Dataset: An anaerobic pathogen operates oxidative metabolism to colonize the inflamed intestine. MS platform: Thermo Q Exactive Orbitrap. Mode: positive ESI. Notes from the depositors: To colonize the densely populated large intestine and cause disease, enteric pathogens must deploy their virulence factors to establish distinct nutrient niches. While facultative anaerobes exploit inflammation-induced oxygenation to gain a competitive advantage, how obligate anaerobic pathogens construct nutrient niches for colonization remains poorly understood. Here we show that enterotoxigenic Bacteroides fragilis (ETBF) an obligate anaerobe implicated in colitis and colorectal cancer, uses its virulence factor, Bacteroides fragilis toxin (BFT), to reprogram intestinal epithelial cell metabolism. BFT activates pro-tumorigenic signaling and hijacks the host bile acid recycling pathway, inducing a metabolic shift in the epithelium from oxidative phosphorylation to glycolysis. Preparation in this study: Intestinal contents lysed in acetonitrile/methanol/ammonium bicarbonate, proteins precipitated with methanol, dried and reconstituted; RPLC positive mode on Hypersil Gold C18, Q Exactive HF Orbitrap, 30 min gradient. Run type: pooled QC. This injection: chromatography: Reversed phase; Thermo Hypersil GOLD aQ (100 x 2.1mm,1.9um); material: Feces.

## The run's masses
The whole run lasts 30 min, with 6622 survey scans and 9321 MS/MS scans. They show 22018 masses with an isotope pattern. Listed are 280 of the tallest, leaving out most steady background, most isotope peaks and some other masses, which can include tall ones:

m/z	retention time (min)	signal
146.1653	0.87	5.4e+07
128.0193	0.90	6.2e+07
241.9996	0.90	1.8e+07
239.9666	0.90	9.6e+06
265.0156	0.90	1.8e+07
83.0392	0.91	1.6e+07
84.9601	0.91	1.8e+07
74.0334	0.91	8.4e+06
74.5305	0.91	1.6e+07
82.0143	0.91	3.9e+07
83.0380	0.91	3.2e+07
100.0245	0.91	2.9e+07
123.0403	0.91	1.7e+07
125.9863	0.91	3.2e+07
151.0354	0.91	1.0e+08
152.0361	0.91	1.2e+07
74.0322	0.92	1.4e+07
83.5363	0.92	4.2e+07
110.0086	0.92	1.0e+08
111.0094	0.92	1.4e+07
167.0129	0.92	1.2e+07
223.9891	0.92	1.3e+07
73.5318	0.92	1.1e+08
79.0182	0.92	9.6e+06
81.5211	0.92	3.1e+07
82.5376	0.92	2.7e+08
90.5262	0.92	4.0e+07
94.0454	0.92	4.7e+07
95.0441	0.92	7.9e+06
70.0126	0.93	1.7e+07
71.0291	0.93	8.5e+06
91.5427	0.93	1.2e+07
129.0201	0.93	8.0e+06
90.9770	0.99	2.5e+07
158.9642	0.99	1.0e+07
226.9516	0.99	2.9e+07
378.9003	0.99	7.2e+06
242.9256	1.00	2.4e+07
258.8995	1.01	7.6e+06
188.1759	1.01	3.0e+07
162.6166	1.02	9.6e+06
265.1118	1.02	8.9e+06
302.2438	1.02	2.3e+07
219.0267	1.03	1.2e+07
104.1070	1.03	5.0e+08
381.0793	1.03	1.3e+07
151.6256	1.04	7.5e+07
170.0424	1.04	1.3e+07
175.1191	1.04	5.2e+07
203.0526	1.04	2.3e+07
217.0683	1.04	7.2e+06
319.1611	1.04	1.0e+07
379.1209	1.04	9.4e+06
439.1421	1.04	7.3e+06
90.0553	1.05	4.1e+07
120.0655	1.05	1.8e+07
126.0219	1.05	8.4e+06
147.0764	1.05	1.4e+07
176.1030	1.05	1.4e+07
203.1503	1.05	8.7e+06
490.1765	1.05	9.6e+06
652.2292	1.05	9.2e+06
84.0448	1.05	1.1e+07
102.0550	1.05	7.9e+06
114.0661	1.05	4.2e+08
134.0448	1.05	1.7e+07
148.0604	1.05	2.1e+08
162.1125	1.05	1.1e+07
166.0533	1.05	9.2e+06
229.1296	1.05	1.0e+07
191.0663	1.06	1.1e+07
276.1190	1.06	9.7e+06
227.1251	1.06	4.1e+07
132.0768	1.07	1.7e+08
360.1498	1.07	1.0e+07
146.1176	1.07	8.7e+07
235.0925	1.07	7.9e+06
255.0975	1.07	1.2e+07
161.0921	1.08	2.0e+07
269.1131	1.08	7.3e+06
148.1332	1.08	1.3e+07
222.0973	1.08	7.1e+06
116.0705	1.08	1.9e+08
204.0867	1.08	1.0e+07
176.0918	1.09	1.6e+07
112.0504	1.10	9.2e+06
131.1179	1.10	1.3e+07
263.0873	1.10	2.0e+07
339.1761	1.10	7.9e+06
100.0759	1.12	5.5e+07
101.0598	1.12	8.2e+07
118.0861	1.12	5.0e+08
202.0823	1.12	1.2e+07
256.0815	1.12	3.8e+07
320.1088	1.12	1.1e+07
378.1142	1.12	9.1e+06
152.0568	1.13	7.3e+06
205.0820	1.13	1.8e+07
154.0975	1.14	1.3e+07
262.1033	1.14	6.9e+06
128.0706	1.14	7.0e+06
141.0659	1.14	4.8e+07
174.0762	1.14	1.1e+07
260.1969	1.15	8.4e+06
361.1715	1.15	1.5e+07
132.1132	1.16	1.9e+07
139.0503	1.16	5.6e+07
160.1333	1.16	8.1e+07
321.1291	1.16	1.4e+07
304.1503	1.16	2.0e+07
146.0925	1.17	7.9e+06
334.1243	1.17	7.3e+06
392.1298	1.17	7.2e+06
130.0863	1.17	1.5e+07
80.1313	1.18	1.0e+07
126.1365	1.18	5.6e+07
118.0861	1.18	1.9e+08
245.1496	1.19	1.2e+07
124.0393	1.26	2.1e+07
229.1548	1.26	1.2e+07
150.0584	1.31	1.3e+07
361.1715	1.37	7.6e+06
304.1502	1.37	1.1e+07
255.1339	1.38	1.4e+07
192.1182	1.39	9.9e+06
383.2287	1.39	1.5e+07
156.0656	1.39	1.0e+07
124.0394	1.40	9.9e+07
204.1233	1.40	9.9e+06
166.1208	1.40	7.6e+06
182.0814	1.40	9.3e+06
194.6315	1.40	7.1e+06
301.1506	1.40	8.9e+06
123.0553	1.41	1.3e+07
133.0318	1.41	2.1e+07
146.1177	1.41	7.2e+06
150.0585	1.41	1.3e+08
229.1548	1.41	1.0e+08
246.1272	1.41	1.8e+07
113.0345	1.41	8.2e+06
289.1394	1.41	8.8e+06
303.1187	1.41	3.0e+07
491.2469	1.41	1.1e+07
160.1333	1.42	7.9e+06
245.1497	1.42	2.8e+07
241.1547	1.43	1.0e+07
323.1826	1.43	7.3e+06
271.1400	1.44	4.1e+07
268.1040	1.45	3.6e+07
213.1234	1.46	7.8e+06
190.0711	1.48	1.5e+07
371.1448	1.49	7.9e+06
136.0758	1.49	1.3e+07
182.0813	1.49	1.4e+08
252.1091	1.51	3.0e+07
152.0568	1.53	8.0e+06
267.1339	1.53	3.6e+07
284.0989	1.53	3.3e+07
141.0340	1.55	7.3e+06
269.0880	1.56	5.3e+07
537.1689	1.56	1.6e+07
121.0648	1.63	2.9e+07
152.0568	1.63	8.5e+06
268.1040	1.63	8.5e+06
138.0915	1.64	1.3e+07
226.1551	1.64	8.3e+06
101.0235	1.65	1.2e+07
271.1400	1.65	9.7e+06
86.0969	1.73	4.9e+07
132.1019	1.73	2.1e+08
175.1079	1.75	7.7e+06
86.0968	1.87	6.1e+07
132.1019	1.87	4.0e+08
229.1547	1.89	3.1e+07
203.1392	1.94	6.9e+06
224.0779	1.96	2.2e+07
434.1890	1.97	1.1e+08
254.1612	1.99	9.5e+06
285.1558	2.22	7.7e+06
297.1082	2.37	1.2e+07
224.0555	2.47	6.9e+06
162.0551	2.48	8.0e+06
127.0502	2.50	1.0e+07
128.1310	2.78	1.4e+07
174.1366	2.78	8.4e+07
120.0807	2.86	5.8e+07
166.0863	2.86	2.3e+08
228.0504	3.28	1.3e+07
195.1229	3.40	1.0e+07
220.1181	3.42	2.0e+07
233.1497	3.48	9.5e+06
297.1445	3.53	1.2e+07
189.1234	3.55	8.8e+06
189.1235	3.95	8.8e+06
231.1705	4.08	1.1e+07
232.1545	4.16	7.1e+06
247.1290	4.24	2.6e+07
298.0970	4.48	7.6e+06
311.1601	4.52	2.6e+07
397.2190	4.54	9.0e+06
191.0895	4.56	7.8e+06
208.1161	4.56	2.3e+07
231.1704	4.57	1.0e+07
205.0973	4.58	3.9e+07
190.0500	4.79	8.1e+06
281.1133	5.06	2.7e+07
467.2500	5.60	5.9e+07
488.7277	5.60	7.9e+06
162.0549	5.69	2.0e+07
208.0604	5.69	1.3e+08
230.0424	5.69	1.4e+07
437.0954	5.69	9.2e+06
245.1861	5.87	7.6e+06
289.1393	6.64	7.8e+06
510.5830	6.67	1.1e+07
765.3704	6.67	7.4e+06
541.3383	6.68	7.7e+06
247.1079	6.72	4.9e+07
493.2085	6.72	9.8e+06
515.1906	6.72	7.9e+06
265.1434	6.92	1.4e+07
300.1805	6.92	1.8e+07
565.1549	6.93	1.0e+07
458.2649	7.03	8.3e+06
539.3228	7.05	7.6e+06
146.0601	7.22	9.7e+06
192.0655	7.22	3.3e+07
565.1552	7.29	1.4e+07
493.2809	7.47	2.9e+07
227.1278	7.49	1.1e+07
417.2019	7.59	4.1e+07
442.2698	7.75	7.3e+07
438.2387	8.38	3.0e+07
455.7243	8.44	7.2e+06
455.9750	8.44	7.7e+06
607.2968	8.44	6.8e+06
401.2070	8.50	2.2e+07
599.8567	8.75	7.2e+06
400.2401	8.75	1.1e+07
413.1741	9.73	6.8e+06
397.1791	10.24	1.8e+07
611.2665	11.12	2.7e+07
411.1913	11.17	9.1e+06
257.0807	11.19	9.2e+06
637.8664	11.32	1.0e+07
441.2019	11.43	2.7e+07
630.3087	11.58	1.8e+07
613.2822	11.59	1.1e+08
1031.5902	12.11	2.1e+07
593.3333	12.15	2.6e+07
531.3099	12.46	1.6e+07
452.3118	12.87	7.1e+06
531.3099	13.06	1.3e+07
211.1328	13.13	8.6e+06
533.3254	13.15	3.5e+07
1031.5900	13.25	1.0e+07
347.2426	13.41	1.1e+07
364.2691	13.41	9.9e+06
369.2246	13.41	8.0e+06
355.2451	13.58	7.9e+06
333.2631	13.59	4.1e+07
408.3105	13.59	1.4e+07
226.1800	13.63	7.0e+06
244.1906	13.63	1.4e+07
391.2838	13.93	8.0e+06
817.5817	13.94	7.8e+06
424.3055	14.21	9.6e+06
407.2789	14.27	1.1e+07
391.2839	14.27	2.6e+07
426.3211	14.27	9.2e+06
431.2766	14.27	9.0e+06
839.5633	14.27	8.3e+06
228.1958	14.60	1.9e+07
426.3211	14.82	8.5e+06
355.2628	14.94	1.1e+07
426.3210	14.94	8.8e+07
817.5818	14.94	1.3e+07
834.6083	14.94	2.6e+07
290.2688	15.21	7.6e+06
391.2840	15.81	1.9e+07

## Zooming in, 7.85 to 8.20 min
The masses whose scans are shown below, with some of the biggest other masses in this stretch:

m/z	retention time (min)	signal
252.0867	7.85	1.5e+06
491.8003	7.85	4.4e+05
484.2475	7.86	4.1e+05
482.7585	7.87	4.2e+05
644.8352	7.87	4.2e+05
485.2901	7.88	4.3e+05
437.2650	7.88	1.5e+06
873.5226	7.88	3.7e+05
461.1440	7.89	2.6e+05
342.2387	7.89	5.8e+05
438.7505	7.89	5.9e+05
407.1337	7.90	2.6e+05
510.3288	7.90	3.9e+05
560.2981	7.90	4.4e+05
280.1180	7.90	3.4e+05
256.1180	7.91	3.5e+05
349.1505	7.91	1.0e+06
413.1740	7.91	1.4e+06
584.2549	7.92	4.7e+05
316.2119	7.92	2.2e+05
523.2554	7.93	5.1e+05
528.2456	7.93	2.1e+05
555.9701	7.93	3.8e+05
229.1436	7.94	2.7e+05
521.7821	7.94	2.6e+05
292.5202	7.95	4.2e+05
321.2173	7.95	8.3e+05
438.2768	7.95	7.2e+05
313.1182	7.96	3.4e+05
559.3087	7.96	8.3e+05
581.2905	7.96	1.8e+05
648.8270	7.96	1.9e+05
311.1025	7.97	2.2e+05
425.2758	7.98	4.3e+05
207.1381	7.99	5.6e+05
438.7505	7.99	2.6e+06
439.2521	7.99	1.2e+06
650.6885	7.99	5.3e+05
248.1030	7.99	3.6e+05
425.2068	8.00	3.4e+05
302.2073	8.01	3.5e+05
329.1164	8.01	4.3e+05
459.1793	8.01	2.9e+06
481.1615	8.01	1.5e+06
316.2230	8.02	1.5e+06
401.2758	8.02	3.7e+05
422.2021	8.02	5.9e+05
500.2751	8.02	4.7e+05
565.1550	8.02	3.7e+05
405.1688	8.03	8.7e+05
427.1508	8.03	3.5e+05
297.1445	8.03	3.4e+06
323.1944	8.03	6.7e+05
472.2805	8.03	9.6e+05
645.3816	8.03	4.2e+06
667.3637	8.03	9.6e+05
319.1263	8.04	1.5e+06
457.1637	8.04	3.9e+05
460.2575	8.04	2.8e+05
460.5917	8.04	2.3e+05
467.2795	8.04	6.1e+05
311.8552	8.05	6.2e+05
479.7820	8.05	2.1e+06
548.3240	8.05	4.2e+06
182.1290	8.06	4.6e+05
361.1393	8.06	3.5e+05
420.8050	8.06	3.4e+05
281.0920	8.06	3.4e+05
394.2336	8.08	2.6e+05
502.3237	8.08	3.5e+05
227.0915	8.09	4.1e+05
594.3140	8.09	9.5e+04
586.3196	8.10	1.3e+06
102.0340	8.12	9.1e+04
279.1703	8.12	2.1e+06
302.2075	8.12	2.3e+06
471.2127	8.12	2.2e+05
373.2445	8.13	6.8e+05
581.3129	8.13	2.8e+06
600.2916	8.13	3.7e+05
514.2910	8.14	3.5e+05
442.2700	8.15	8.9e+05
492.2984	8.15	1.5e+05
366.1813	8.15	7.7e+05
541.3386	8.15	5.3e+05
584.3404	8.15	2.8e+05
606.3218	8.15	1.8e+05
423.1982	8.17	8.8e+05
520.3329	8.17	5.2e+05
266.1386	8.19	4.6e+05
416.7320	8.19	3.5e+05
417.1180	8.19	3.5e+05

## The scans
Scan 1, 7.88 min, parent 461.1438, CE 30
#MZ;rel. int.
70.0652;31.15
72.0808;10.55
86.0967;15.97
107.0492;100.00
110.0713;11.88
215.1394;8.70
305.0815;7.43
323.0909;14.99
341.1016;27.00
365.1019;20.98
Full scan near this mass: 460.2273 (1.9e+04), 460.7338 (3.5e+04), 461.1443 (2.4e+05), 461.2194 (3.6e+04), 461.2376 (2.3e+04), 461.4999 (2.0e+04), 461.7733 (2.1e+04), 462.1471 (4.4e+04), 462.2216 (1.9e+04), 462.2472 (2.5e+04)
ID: Low-mass fragments fit 110.0713 C5H8N3+, 107.0492 C7H7O+, 86.0967 C5H12N+, 72.0808 C4H10N+, 70.0652 C4H8N+. Commonly read as 86.0967 (leucine or isoleucine immonium), 70.0652 (proline immonium), though other structures fit. No formula scored well. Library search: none.

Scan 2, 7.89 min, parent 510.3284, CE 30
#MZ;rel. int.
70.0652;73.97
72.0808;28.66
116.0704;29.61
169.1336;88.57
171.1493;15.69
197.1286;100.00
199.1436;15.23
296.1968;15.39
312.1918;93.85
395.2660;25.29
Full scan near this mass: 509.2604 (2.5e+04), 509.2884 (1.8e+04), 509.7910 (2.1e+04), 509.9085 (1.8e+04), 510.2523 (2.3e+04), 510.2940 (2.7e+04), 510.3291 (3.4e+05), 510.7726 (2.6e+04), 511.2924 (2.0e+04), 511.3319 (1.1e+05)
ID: Likely CC(C)C(N)C(=O)NC(C(=O)N1CCCC1C(=O)NC(C(=O)N1CCCC1C(=O)O)C(C)C)C(C)C or a close isomer (C25H43N5O6, [M+H]+). Likely class: Polypeptides.
Peak assignments: 70.0652 C4H8N+; 72.0808 C4H10N+; 116.0704 C5H10NO2+; 169.1336 C9H17N2O+; 171.1493 C9H19N2O+; 197.1286 C10H17N2O2+; 199.1436 C10H19N2O2+; 296.1968 C15H26N3O3+; 312.1918 C15H26N3O4+; 395.2660 C20H35N4O4+

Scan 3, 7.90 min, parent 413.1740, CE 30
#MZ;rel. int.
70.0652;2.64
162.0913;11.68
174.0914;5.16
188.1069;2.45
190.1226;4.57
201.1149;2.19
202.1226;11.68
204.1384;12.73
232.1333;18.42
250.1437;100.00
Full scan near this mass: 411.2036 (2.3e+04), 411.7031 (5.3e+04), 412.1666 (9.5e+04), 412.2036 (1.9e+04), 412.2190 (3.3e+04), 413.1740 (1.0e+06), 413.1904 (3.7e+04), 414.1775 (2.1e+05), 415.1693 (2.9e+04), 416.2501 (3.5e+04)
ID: Ranked ion formulas (unconfirmed): C19H29N2O6S+ 0.68; C22H26ClN4O2+ 0.32. If right, neutral C19H28N2O6S, [M+H]+. If C19H29N2O6S+: fragment formulas: 250.1437 C14H20NO3+, 232.1333 C14H18NO2+, 204.1384 C13H18NO+, 202.1226 C13H16NO+, 190.1226 C12H16NO+, 174.0914 C11H12NO+, 162.0913 C10H12NO+. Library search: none.

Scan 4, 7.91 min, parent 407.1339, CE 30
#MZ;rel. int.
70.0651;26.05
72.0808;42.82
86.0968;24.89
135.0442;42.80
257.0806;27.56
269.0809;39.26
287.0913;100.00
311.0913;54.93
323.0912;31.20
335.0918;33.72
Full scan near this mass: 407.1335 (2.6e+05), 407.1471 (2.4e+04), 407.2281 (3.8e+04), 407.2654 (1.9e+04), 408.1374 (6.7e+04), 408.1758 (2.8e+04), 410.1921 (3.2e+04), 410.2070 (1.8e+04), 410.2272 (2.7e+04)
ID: Low-mass fragments fit 86.0968 C5H12N+, 72.0808 C4H10N+, 70.0651 C4H8N+. Commonly read as 86.0968 (leucine or isoleucine immonium), 70.0651 (proline immonium), though other structures fit. No formula scored well. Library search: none.

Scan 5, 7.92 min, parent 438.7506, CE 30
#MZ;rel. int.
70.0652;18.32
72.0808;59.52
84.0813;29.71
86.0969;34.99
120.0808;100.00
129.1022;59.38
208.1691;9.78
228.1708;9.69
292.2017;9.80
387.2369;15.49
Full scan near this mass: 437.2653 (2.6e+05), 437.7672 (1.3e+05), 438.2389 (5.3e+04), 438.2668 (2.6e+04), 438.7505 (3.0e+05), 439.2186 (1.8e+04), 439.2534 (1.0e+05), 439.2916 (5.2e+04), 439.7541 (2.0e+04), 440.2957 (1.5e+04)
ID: Low-mass fragments fit 129.1022 C6H13N2O+, 120.0808 C8H10N+, 86.0969 C5H12N+, 84.0813 C5H10N+, 72.0808 C4H10N+, 70.0652 C4H8N+. Commonly read as 120.0808 (phenylalanine immonium), 86.0969 (leucine or isoleucine immonium), 84.0813 (lysine or pipecolate immonium), though other structures fit. No formula scored well. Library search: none.

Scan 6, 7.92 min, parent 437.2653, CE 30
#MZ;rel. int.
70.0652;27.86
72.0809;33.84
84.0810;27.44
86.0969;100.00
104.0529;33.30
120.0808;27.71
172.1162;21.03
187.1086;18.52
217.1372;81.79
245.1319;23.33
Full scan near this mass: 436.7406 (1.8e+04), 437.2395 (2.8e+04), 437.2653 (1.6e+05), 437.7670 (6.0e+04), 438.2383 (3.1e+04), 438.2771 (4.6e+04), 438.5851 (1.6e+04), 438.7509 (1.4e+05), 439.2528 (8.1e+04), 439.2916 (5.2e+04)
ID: Low-mass fragments fit 120.0808 C8H10N+, 86.0969 C5H12N+, 84.0810 C5H10N+, 72.0809 C4H10N+, 70.0652 C4H8N+. Commonly read as 120.0808 (phenylalanine immonium), 86.0969 (leucine or isoleucine immonium), 84.0810 (lysine or pipecolate immonium), though other structures fit. No formula scored well. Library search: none.

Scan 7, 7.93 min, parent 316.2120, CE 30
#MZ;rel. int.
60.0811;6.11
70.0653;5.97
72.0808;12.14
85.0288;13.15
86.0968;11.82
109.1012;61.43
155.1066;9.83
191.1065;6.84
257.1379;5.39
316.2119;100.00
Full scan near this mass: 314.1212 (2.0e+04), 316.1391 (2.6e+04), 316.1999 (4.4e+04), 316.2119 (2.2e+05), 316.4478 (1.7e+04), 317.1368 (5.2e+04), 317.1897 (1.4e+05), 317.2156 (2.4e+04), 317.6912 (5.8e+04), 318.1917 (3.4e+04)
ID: Tentatively the lipid CAR 9:1;O (C16H29NO5, [M+H]+).
Peak assignments: 60.0811 C3H10N+; 70.0653 C4H8N+; 72.0808 C4H10N+; 85.0288 C4H5O2+; 86.0968 C5H12N+; 109.1012 C8H13+; 155.1066 C9H15O2+; 257.1379 C13H21O5+; 316.2119 C16H30NO5+ (precursor)

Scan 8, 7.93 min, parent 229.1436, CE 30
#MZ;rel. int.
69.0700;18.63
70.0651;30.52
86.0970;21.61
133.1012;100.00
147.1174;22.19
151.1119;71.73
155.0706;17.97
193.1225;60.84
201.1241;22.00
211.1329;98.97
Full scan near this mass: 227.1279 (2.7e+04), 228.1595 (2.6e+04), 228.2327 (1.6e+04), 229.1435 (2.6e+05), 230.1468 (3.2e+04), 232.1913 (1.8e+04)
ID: Precursor loses H2O to 211.1329, 2 H2O to 193.1225. Low-mass fragments fit 155.0706 C8H11O3+, 151.1119 C10H15O+, 86.0970 C5H12N+, 70.0651 C4H8N+, 69.0700 C5H9+. Commonly read as 86.0970 (leucine or isoleucine immonium), 70.0651 (proline immonium), though other structures fit. No formula scored well. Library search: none.

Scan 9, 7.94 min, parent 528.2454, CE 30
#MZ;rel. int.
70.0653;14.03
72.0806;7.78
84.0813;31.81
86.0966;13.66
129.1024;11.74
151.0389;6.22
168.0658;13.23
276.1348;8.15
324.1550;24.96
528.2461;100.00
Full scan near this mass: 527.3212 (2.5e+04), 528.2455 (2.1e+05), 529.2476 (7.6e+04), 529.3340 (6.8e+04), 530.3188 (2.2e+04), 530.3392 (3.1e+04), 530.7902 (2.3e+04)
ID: Ranked ion formulas (unconfirmed): C26H34N5O7+ 0.60. If right, neutral C26H33N5O7, [M+H]+. If C26H34N5O7+: fragment formulas: 324.1550 C15H22N3O5+, 276.1348 C14H18N3O3+, 168.0658 C8H10NO3+, 151.0389 C8H7O3+, 129.1024 C6H13N2O+, 86.0966 C5H12N+, 84.0813 C5H10N+, 72.0806 C4H10N+, 70.0653 C4H8N+. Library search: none.

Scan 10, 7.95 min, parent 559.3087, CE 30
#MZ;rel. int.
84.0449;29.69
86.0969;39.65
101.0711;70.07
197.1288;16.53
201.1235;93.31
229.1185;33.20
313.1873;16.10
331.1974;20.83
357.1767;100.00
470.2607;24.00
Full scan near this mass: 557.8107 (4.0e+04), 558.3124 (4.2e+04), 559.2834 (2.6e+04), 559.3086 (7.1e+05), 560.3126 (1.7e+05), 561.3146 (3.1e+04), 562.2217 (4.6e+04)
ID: Ion C24H43N6O9+, likely [M+H]+ of C24H42N6O9; structure open.
Peak assignments: 84.0449 C4H6NO+; 86.0969 C5H12N+; 101.0711 C4H9N2O+; 197.1288 C10H17N2O2+; 201.1235 C9H17N2O3+; 229.1185 C10H17N2O4+; 313.1873 C14H25N4O4+; 331.1974 C14H27N4O5+; 357.1767 C15H25N4O6+; 470.2607 C21H36N5O7+
Candidates for C24H42N6O9 [M+H]+, with the chance of each: CC(C)CC(NC(=O)C(N)CC(=O)O)C(=O)NC(CCC(N)=O)C(=O)NC(CC(C)C)C(=O)NC(C)C(=O)O (in silico), p=0.10; not listed, p=0.90

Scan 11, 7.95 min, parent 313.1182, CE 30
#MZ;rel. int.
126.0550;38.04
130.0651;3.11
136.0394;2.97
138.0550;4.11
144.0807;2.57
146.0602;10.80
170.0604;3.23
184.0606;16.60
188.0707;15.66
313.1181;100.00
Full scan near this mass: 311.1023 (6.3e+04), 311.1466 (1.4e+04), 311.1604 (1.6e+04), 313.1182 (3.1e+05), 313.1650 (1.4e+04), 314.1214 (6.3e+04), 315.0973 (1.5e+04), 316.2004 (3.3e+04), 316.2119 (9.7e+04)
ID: Tentatively Calipyridone C, Cc1cc(O)cc(=O)n1C(Cc1c[nH]c2ccccc12)C(=O)O (C17H16N2O4, [M+H]+).
Peak assignments: 126.0550 C6H8NO2+; 130.0651 C9H8N+; 136.0394 C7H6NO2+; 138.0550 C7H8NO2+; 144.0807 C10H10N+; 146.0602 C9H8NO+; 170.0604 C11H8NO+; 184.0606 C8H10NO4+; 188.0707 C11H10NO2+; 313.1181 C17H17N2O4+ (precursor)
Candidates for C17H16N2O4 [M+H]+, with the chance of each: Calipyridone C, Cc1cc(O)cc(=O)n1C(Cc1c[nH]c2ccccc12)C(=O)O, p=0.50; 2-(2,6-dihydroxyanilino)-3-(1H-indol-3-yl)propanoic acid, O=C(O)C(Cc1c[nH]c2ccccc12)Nc1c(O)cccc1O, p=0.03; not listed, p=0.47

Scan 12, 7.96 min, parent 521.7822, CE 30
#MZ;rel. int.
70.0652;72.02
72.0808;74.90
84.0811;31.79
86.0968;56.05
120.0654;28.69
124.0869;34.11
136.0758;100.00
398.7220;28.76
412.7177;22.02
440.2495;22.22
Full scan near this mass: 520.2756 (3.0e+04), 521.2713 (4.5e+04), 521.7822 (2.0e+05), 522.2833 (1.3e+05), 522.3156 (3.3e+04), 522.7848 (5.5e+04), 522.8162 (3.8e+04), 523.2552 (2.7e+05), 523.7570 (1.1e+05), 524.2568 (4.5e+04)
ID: Low-mass fragments fit 136.0758 C8H10NO+, 124.0869 C6H10N3+, 120.0654 C4H10NO3+, 86.0968 C5H12N+, 84.0811 C5H10N+, 72.0808 C4H10N+, 70.0652 C4H8N+. Commonly read as 136.0758 (tyrosine immonium), 86.0968 (leucine or isoleucine immonium), 84.0811 (lysine or pipecolate immonium), though other structures fit. No formula scored well. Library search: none. The spectrum may be mixed.

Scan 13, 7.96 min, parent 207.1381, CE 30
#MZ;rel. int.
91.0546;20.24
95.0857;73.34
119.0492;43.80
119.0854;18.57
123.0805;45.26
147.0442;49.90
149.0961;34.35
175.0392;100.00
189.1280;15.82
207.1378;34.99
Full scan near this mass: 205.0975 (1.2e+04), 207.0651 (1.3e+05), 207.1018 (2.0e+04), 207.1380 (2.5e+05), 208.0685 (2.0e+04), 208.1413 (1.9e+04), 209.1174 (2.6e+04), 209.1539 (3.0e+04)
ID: Ion formula C13H19O2+; adduct and structure open.
Peak assignments: 91.0546 C7H7+; 95.0857 C7H11+; 119.0492 C8H7O+; 119.0854 C9H11+; 123.0805 C8H11O+; 149.0961 C10H13O+; 189.1280 C13H17O+; 207.1378 C13H19O2+ (precursor)

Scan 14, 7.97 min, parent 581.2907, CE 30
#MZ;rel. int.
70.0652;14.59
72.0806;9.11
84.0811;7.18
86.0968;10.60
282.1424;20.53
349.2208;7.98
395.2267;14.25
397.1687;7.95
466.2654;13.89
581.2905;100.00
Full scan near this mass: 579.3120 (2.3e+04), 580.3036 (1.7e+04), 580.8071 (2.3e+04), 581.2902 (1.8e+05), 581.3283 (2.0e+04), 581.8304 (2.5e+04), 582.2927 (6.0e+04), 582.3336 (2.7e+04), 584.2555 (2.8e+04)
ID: Appears at about the same time as scan 10, and together they fit one molecule, C24H42N6O9, as [M+H]+ there and [M+Na]+ here. The ion is then C24H42N6NaO9+.
Peak assignments: 70.0652 C4H8N+; 72.0806 C4H10N+; 84.0811 C5H10N+; 86.0968 C5H12N+; 282.1424 C11H21N3NaO4+; 349.2208 C16H30N4NaO3+; 581.2905 C24H42N6NaO9+ (precursor)

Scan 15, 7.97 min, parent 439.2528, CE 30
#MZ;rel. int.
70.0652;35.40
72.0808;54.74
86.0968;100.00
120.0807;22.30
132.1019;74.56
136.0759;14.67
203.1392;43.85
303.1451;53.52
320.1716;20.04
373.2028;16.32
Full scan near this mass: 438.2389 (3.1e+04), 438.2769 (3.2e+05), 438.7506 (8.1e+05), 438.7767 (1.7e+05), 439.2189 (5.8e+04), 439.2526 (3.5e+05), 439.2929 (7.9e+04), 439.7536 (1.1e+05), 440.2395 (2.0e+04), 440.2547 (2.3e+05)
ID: Low-mass fragments fit 136.0759 C8H10NO+, 132.1019 C6H14NO2+, 120.0807 C8H10N+, 86.0968 C5H12N+, 72.0808 C4H10N+, 70.0652 C4H8N+. Commonly read as 120.0807 (phenylalanine immonium), 86.0968 (leucine or isoleucine immonium), 70.0652 (proline immonium), though other structures fit. No formula scored well. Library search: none. The spectrum may be mixed.

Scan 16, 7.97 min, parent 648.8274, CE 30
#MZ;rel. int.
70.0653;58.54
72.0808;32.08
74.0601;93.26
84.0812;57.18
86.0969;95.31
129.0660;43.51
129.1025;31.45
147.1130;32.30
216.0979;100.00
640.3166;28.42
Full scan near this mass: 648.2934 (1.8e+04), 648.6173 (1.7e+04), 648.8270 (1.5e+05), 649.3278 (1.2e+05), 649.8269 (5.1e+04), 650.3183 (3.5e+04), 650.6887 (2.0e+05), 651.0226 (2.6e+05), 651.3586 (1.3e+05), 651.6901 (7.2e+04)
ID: Low-mass fragments fit 147.1130 C6H15N2O2+, 129.1025 C6H13N2O+, 129.0660 C5H9N2O2+, 86.0969 C5H12N+, 84.0812 C5H10N+, 74.0601 C3H8NO+, 72.0808 C4H10N+, 70.0653 C4H8N+. Commonly read as 86.0969 (leucine or isoleucine immonium), 84.0812 (lysine or pipecolate immonium), 70.0653 (proline immonium), though other structures fit. No formula scored well. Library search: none. The spectrum may be mixed.

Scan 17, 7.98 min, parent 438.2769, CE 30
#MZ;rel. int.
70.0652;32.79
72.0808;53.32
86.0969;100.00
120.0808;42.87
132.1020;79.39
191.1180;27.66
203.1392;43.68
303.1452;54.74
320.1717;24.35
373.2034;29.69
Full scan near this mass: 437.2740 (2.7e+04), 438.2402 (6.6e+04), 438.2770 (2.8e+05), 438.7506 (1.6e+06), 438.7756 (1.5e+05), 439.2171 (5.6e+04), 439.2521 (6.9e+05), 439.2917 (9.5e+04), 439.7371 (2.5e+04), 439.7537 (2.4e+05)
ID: Low-mass fragments fit 132.1020 C6H14NO2+, 120.0808 C8H10N+, 86.0969 C5H12N+, 72.0808 C4H10N+, 70.0652 C4H8N+. Commonly read as 120.0808 (phenylalanine immonium), 86.0969 (leucine or isoleucine immonium), 70.0652 (proline immonium), though other structures fit. No formula scored well. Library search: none. The spectrum may be mixed.

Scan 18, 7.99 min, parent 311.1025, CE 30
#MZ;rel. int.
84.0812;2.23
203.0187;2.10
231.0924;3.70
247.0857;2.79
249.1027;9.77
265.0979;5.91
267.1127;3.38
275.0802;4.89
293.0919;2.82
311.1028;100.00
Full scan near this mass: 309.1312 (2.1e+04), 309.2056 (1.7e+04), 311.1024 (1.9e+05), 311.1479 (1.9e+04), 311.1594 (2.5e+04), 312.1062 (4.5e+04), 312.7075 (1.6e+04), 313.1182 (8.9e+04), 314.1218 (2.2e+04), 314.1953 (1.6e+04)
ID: Precursor loses H2O to 293.0919, CO2 to 267.1127, CH2O2 to 265.0979, CH2O2 + H2O to 247.0857. Low-mass fragments fit 84.0812 C5H10N+. Commonly read as 84.0812 (lysine or pipecolate immonium), though other structures fit. No formula scored well. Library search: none.

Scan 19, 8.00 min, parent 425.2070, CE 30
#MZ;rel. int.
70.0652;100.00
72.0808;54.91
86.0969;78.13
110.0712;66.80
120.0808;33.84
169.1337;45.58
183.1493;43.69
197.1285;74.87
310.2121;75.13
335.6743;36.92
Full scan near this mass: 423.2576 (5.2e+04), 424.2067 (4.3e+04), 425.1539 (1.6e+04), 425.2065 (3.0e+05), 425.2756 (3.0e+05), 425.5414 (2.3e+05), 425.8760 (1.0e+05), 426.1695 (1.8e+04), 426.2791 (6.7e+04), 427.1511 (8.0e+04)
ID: Low-mass fragments fit 169.1337 C9H17N2O+, 120.0808 C8H10N+, 110.0712 C5H8N3+, 86.0969 C5H12N+, 72.0808 C4H10N+, 70.0652 C4H8N+. Commonly read as 120.0808 (phenylalanine immonium), 110.0712 (histidine immonium), 86.0969 (leucine or isoleucine immonium), though other structures fit. No formula scored well. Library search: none. The spectrum may be mixed.

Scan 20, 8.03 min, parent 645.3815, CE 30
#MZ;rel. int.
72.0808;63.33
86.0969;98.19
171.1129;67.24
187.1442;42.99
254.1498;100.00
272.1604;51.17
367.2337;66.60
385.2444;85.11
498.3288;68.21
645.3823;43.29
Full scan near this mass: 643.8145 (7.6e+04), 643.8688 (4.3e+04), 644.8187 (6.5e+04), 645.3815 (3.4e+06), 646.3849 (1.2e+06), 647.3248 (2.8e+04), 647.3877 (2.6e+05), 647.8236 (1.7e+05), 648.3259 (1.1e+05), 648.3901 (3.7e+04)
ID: Ion C29H53N6O10+, likely [M+H]+ of C29H52N6O10; structure open.
Peak assignments: 72.0808 C4H10N+; 86.0969 C5H12N+; 171.1129 C8H15N2O2+; 187.1442 C9H19N2O2+; 254.1498 C12H20N3O3+; 272.1604 C12H22N3O4+; 645.3823 C29H53N6O10+ (precursor)

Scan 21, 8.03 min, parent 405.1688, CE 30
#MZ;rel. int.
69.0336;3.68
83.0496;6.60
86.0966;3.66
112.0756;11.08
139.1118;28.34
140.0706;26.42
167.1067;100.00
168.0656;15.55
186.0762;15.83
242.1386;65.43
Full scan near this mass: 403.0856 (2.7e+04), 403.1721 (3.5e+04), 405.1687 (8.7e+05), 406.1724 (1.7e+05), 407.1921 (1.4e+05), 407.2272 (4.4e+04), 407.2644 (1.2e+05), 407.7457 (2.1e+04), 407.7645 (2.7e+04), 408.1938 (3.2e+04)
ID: Ranked ion formulas (unconfirmed): C17H29N2O7S+ 0.58. If right, neutral C17H28N2O7S, [M+H]+. If C17H29N2O7S+: assigned product ions: 242.1386 C12H20NO4+, 186.0762 C8H12NO4+, 168.0656 C8H10NO3+, 167.1067 C10H15O2+, 140.0706 C7H10NO2+, 139.1118 C9H15O+, 112.0756 C6H10NO+, 83.0496 C5H7O+. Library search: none.

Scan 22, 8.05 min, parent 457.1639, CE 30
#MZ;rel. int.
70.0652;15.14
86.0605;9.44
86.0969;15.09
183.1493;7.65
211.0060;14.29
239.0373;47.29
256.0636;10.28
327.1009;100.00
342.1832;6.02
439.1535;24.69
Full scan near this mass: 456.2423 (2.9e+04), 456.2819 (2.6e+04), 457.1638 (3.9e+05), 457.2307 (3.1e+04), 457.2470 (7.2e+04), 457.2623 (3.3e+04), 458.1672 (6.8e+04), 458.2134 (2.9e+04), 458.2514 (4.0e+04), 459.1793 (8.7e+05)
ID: Precursor loses H2O to 439.1535. Low-mass fragments fit 86.0969 C5H12N+, 86.0605 C4H8NO+, 70.0652 C4H8N+. Commonly read as 86.0969 (leucine or isoleucine immonium), 70.0652 (proline immonium), though other structures fit. Ranked ion formulas (unconfirmed): C20H29N2O8S+ 0.37; C23H26ClN4O4+ 0.16. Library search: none.

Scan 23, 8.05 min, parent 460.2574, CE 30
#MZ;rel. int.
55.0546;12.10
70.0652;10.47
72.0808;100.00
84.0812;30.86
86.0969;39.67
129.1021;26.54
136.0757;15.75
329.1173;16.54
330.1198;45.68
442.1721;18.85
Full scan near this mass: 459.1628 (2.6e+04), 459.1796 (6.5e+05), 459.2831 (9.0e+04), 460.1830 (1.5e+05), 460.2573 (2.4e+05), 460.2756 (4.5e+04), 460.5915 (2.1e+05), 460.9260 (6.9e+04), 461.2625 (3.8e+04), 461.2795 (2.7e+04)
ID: Low-mass fragments fit 136.0757 C8H10NO+, 129.1021 C6H13N2O+, 86.0969 C5H12N+, 84.0812 C5H10N+, 72.0808 C4H10N+, 70.0652 C4H8N+, 55.0546 C4H7+. Commonly read as 136.0757 (tyrosine immonium), 86.0969 (leucine or isoleucine immonium), 84.0812 (lysine or pipecolate immonium), though other structures fit. No formula scored well. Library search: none. The spectrum may be mixed.

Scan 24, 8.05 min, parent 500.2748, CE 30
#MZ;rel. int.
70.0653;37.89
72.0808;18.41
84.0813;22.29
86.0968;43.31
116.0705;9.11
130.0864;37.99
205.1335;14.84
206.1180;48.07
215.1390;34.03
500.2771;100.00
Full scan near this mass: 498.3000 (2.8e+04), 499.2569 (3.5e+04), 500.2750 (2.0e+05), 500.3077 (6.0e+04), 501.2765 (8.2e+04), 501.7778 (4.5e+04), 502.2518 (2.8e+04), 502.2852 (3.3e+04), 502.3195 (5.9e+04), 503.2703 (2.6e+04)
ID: Ion C27H38N3O6+, likely [M+H]+ of C27H37N3O6; structure open. This scan alone may not settle the call.
Peak assignments: 70.0653 C4H8N+; 72.0808 C4H10N+; 84.0813 C5H10N+; 86.0968 C5H12N+; 116.0705 C5H10NO2+; 130.0864 C6H12NO2+; 205.1335 C12H17N2O+; 206.1180 C12H16NO2+; 215.1390 C10H19N2O3+; 500.2771 C27H38N3O6+ (precursor)
Candidates for C27H37N3O6 [M+H]+, with the chance of each: O=C(CO)NCCCCN(CCCNC(=O)CCc1ccc(O)cc1)C(=O)CCc1ccc(O)cc1 (in silico), p=0.11; not listed, p=0.89

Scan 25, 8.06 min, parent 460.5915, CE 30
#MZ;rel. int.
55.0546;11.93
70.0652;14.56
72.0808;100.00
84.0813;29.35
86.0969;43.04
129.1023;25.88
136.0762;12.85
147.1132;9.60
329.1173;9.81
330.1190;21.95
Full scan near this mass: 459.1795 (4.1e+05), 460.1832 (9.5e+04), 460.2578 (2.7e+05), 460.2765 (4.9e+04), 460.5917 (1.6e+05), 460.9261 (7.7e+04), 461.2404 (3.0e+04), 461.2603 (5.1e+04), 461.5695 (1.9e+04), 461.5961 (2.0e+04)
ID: Low-mass fragments fit 147.1132 C6H15N2O2+, 136.0762 C8H10NO+, 129.1023 C6H13N2O+, 86.0969 C5H12N+, 84.0813 C5H10N+, 72.0808 C4H10N+, 70.0652 C4H8N+, 55.0546 C4H7+. Commonly read as 86.0969 (leucine or isoleucine immonium), 84.0813 (lysine or pipecolate immonium), though other structures fit. No formula scored well. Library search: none. The spectrum may be mixed.

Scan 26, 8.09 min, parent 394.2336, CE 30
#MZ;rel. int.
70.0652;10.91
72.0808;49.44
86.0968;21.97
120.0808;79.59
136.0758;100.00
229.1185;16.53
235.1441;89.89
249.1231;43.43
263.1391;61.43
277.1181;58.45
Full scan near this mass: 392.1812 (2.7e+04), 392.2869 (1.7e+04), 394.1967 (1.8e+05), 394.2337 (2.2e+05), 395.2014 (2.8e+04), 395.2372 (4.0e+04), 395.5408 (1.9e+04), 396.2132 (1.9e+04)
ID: Tentatively Tyr-Val-Leu, CC(C)CC(NC(=O)C(NC(=O)C(N)Cc1ccc(O)cc1)C(C)C)C(=O)O or a related isomer (C20H31N3O5, [M+H]+).
Peak assignments: 70.0652 C4H8N+; 72.0808 C4H10N+; 86.0968 C5H12N+; 120.0808 C8H10N+; 136.0758 C8H10NO+; 229.1185 C10H17N2O4+; 235.1441 C13H19N2O2+; 249.1231 C13H17N2O3+; 263.1391 C14H19N2O3+; 277.1181 C14H17N2O4+

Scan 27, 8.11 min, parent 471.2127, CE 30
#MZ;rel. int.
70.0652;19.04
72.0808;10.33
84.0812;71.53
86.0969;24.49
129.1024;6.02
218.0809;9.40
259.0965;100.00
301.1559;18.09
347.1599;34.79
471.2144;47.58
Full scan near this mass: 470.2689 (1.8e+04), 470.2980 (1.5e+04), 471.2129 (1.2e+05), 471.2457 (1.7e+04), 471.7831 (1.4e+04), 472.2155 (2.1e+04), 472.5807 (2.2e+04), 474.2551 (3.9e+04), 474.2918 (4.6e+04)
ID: Low-mass fragments fit 129.1024 C6H13N2O+, 86.0969 C5H12N+, 84.0812 C5H10N+, 72.0808 C4H10N+, 70.0652 C4H8N+. Commonly read as 86.0969 (leucine or isoleucine immonium), 84.0812 (lysine or pipecolate immonium), 70.0652 (proline immonium), though other structures fit. No formula scored well. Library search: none.

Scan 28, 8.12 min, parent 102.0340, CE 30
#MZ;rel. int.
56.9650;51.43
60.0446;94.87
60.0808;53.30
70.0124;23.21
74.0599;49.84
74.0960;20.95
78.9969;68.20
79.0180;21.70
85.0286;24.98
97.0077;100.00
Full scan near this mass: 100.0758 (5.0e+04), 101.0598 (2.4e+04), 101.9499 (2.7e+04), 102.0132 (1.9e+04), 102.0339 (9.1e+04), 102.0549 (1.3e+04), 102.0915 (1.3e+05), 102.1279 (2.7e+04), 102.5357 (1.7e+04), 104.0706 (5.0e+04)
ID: No formula scored well. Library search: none. The spectrum may be mixed.

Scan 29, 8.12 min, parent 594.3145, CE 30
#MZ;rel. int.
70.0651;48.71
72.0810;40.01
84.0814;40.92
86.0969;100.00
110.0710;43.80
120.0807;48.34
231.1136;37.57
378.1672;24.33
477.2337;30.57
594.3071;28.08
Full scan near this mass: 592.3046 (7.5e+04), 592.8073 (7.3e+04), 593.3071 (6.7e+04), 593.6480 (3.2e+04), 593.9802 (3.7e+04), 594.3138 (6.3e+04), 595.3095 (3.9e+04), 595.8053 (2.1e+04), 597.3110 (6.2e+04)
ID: Low-mass fragments fit 120.0807 C8H10N+, 110.0710 C5H8N3+, 86.0969 C5H12N+, 72.0810 C4H10N+, 70.0651 C4H8N+. Commonly read as 120.0807 (phenylalanine immonium), 110.0710 (histidine immonium), 86.0969 (leucine or isoleucine immonium), though other structures fit. No formula scored well. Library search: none.

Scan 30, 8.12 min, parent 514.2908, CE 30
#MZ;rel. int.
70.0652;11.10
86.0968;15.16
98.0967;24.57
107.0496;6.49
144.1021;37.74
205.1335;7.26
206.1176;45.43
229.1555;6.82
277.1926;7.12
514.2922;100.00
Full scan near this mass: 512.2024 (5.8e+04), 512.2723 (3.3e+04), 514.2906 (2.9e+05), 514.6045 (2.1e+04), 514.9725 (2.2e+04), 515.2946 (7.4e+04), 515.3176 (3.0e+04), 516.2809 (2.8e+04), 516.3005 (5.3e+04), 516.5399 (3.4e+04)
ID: Ranked ion formulas (unconfirmed): C28H40N3O6+ 0.69. If right, neutral C28H39N3O6, [M+H]+. If C28H40N3O6+: fragments: 229.1555 C11H21N2O3+, 206.1176 C12H16NO2+, 205.1335 C12H17N2O+, 144.1021 C7H14NO2+, 107.0496 C7H7O+, 98.0967 C6H12N+, 86.0968 C5H12N+, 70.0652 C4H8N+. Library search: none.

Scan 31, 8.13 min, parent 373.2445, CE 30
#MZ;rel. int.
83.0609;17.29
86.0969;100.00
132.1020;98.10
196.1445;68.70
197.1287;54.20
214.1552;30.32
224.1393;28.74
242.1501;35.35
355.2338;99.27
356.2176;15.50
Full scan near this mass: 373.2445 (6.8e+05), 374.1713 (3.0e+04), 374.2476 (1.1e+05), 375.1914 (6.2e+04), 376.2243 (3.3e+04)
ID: Ion C17H33N4O5+, likely [M+H]+ of C17H32N4O5; structure open.
Peak assignments: 83.0609 C4H7N2+; 86.0969 C5H12N+; 132.1020 C6H14NO2+; 196.1445 C10H18N3O+; 197.1287 C10H17N2O2+; 214.1552 C10H20N3O2+; 224.1393 C11H18N3O2+; 242.1501 C11H20N3O3+; 355.2338 C17H31N4O4+; 356.2176 C17H30N3O5+
Candidates for C17H32N4O5 [M+H]+, with the chance of each: Gln-Ile-Leu, CCC(C)C(NC(=O)C(N)CCC(N)=O)C(=O)NC(CC(C)C)C(=O)O, p=0.08; Gln-Leu-Ile, CCC(C)C(NC(=O)C(CC(C)C)NC(=O)C(N)CCC(N)=O)C(=O)O, p=0.05; Gln-Leu-Leu, CC(C)CC(NC(=O)C(CC(C)C)NC(=O)C(N)CCC(N)=O)C(=O)O, p=0.05; not listed, p=0.82

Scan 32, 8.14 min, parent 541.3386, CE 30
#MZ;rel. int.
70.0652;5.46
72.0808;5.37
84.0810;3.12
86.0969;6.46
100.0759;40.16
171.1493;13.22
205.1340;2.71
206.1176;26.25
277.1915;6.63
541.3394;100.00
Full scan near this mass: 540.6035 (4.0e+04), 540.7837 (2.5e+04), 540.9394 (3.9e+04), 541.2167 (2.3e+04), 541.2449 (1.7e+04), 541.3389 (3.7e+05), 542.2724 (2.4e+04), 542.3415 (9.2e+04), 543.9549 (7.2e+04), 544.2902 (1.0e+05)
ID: Best ion formula, uncertain: C30H45N4O5+. Likely class: Phenols.
Peak assignments: 70.0652 C4H8N+; 72.0808 C4H10N+; 84.0810 C5H10N+; 86.0969 C5H12N+; 100.0759 C5H10NO+; 171.1493 C9H19N2O+; 205.1340 C12H17N2O+; 206.1176 C12H16NO2+; 277.1915 C16H25N2O2+; 541.3394 C30H45N4O5+ (precursor)

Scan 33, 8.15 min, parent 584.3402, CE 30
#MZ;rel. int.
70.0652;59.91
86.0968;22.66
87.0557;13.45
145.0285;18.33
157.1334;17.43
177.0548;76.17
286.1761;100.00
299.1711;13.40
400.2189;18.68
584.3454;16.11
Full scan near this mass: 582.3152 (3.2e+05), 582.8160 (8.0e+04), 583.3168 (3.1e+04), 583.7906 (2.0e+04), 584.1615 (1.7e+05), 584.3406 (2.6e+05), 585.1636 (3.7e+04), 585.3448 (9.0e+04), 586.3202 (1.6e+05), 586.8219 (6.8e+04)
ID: Low-mass fragments fit 157.1334 C8H17N2O+, 87.0557 C3H7N2O+, 86.0968 C5H12N+, 70.0652 C4H8N+. Commonly read as 86.0968 (leucine or isoleucine immonium), 70.0652 (proline immonium), though other structures fit. No formula scored well. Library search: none.

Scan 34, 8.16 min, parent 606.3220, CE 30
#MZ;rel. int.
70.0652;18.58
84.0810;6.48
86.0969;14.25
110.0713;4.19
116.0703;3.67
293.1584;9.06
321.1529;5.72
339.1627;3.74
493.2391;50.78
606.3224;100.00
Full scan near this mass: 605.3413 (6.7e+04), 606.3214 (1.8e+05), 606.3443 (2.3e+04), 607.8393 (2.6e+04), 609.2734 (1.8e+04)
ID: Low-mass fragments fit 116.0703 C5H10NO2+, 110.0713 C5H8N3+, 86.0969 C5H12N+, 84.0810 C5H10N+, 70.0652 C4H8N+. Commonly read as 86.0969 (leucine or isoleucine immonium), 70.0652 (proline immonium), though other structures fit. No formula scored well. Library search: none.

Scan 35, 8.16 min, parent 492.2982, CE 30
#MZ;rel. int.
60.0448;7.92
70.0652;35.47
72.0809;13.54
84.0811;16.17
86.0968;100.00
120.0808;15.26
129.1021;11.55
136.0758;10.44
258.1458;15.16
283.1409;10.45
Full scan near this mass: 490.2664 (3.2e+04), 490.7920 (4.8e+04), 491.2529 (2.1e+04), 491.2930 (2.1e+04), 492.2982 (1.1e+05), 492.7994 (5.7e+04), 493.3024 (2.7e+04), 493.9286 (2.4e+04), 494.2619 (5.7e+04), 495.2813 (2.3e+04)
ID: Low-mass fragments fit 136.0758 C8H10NO+, 129.1021 C6H13N2O+, 120.0808 C8H10N+, 86.0968 C5H12N+, 84.0811 C5H10N+, 72.0809 C4H10N+, 70.0652 C4H8N+, 60.0448 C2H6NO+. Commonly read as 120.0808 (phenylalanine immonium), 86.0968 (leucine or isoleucine immonium), 84.0811 (lysine or pipecolate immonium), though other structures fit. No formula scored well. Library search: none.

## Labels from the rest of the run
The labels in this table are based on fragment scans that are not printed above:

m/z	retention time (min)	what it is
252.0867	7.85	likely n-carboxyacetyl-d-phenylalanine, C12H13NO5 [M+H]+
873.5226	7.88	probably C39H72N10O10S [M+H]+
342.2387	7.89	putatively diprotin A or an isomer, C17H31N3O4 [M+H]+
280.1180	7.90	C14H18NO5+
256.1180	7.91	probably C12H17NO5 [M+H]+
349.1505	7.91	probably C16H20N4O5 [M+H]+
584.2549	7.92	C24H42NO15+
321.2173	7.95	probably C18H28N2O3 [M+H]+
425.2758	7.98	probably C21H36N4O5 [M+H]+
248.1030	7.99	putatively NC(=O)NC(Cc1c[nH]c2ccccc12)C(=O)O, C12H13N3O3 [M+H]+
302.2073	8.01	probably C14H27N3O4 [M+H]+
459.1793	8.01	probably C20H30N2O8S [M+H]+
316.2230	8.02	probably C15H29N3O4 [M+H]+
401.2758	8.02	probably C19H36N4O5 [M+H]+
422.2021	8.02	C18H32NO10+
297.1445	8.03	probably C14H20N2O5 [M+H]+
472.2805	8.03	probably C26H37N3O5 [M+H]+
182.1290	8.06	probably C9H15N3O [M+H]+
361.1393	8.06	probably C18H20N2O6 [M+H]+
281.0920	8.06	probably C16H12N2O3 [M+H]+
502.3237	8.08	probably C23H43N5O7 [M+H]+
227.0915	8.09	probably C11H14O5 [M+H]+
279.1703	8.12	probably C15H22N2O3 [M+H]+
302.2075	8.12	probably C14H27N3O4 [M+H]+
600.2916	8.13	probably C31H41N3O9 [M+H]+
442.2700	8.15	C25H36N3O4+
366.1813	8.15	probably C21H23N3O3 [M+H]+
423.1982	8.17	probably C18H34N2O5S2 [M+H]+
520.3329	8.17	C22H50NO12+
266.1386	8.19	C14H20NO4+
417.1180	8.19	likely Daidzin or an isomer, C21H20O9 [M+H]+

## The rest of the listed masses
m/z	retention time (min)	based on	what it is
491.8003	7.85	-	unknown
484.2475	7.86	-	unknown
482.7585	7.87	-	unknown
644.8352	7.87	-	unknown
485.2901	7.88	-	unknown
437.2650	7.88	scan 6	unknown
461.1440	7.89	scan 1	unknown
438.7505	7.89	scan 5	unknown
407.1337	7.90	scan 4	unknown
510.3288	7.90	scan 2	likely CC(C)C(N)C(=O)NC(C(=O)N1CCCC1C(=O)NC(C(=O)N1CCCC1C(=O)O)C(C)C)C(C)C or an isomer, C25H43N5O6 [M+H]+
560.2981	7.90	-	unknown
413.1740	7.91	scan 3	unknown
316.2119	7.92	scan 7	tentatively CAR 9:1;O, C16H29NO5 [M+H]+
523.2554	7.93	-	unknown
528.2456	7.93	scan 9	unknown
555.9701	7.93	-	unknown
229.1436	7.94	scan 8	unknown
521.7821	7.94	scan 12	unknown
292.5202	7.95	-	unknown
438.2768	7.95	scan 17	unknown
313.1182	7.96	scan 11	tentatively Calipyridone C, C17H16N2O4 [M+H]+
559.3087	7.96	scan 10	probably C24H42N6O9 [M+H]+
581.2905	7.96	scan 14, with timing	probably [M+Na]+ of the molecule that gives 559.3087 (C24H42N6O9)
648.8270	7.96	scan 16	unknown
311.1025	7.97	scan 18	unknown
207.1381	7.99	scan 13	C13H19O2+
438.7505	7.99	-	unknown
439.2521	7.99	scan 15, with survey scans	probably an isotope peak of 438.7505
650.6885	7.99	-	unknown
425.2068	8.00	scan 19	unknown
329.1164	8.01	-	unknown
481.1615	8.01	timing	probably [M+Na]+ of the molecule that gives 459.1793 (C20H30N2O8S)
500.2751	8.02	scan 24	probably C27H37N3O6 [M+H]+
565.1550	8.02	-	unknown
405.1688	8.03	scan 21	unknown
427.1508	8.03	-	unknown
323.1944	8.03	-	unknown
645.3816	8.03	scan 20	probably C29H52N6O10 [M+H]+
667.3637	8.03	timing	probably [M+Na]+ of the molecule that gives 645.3816 (C29H52N6O10)
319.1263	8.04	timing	probably [M+Na]+ of the molecule that gives 297.1445 (C14H20N2O5)
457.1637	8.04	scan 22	unknown
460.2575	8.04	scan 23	unknown
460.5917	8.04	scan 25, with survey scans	probably an isotope peak of 460.2575
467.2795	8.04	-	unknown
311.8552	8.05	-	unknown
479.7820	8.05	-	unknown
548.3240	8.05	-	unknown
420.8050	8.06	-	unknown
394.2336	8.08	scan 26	tentatively Tyr-Val-Leu or an isomer, C20H31N3O5 [M+H]+
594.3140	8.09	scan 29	unknown
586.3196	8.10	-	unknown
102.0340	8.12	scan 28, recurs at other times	unknown (perhaps background, or a peak's tail)
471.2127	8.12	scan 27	unknown
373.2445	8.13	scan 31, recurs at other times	probably C17H32N4O5 [M+H]+ (perhaps background, or a peak's tail)
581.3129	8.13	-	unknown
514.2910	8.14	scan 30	unknown
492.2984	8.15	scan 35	unknown
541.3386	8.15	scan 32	tentatively C30H45N4O5+
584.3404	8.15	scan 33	unknown
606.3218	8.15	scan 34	unknown
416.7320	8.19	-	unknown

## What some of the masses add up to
- At 7.96 min, 2 masses probably come from one molecule, C24H42N6O9: 559.3087 [M+H]+ and 581.2905 [M+Na]+.
- At 8.01 min, 2 masses probably come from one molecule, C20H30N2O8S: 459.1793 [M+H]+ and 481.1615 [M+Na]+.
- At 8.03 min, 2 masses probably come from one molecule, C29H52N6O10: 645.3816 [M+H]+ and 667.3637 [M+Na]+.
- At 8.03 min, 2 masses probably come from one molecule, C14H20N2O5: 297.1445 [M+H]+ and 319.1263 [M+Na]+.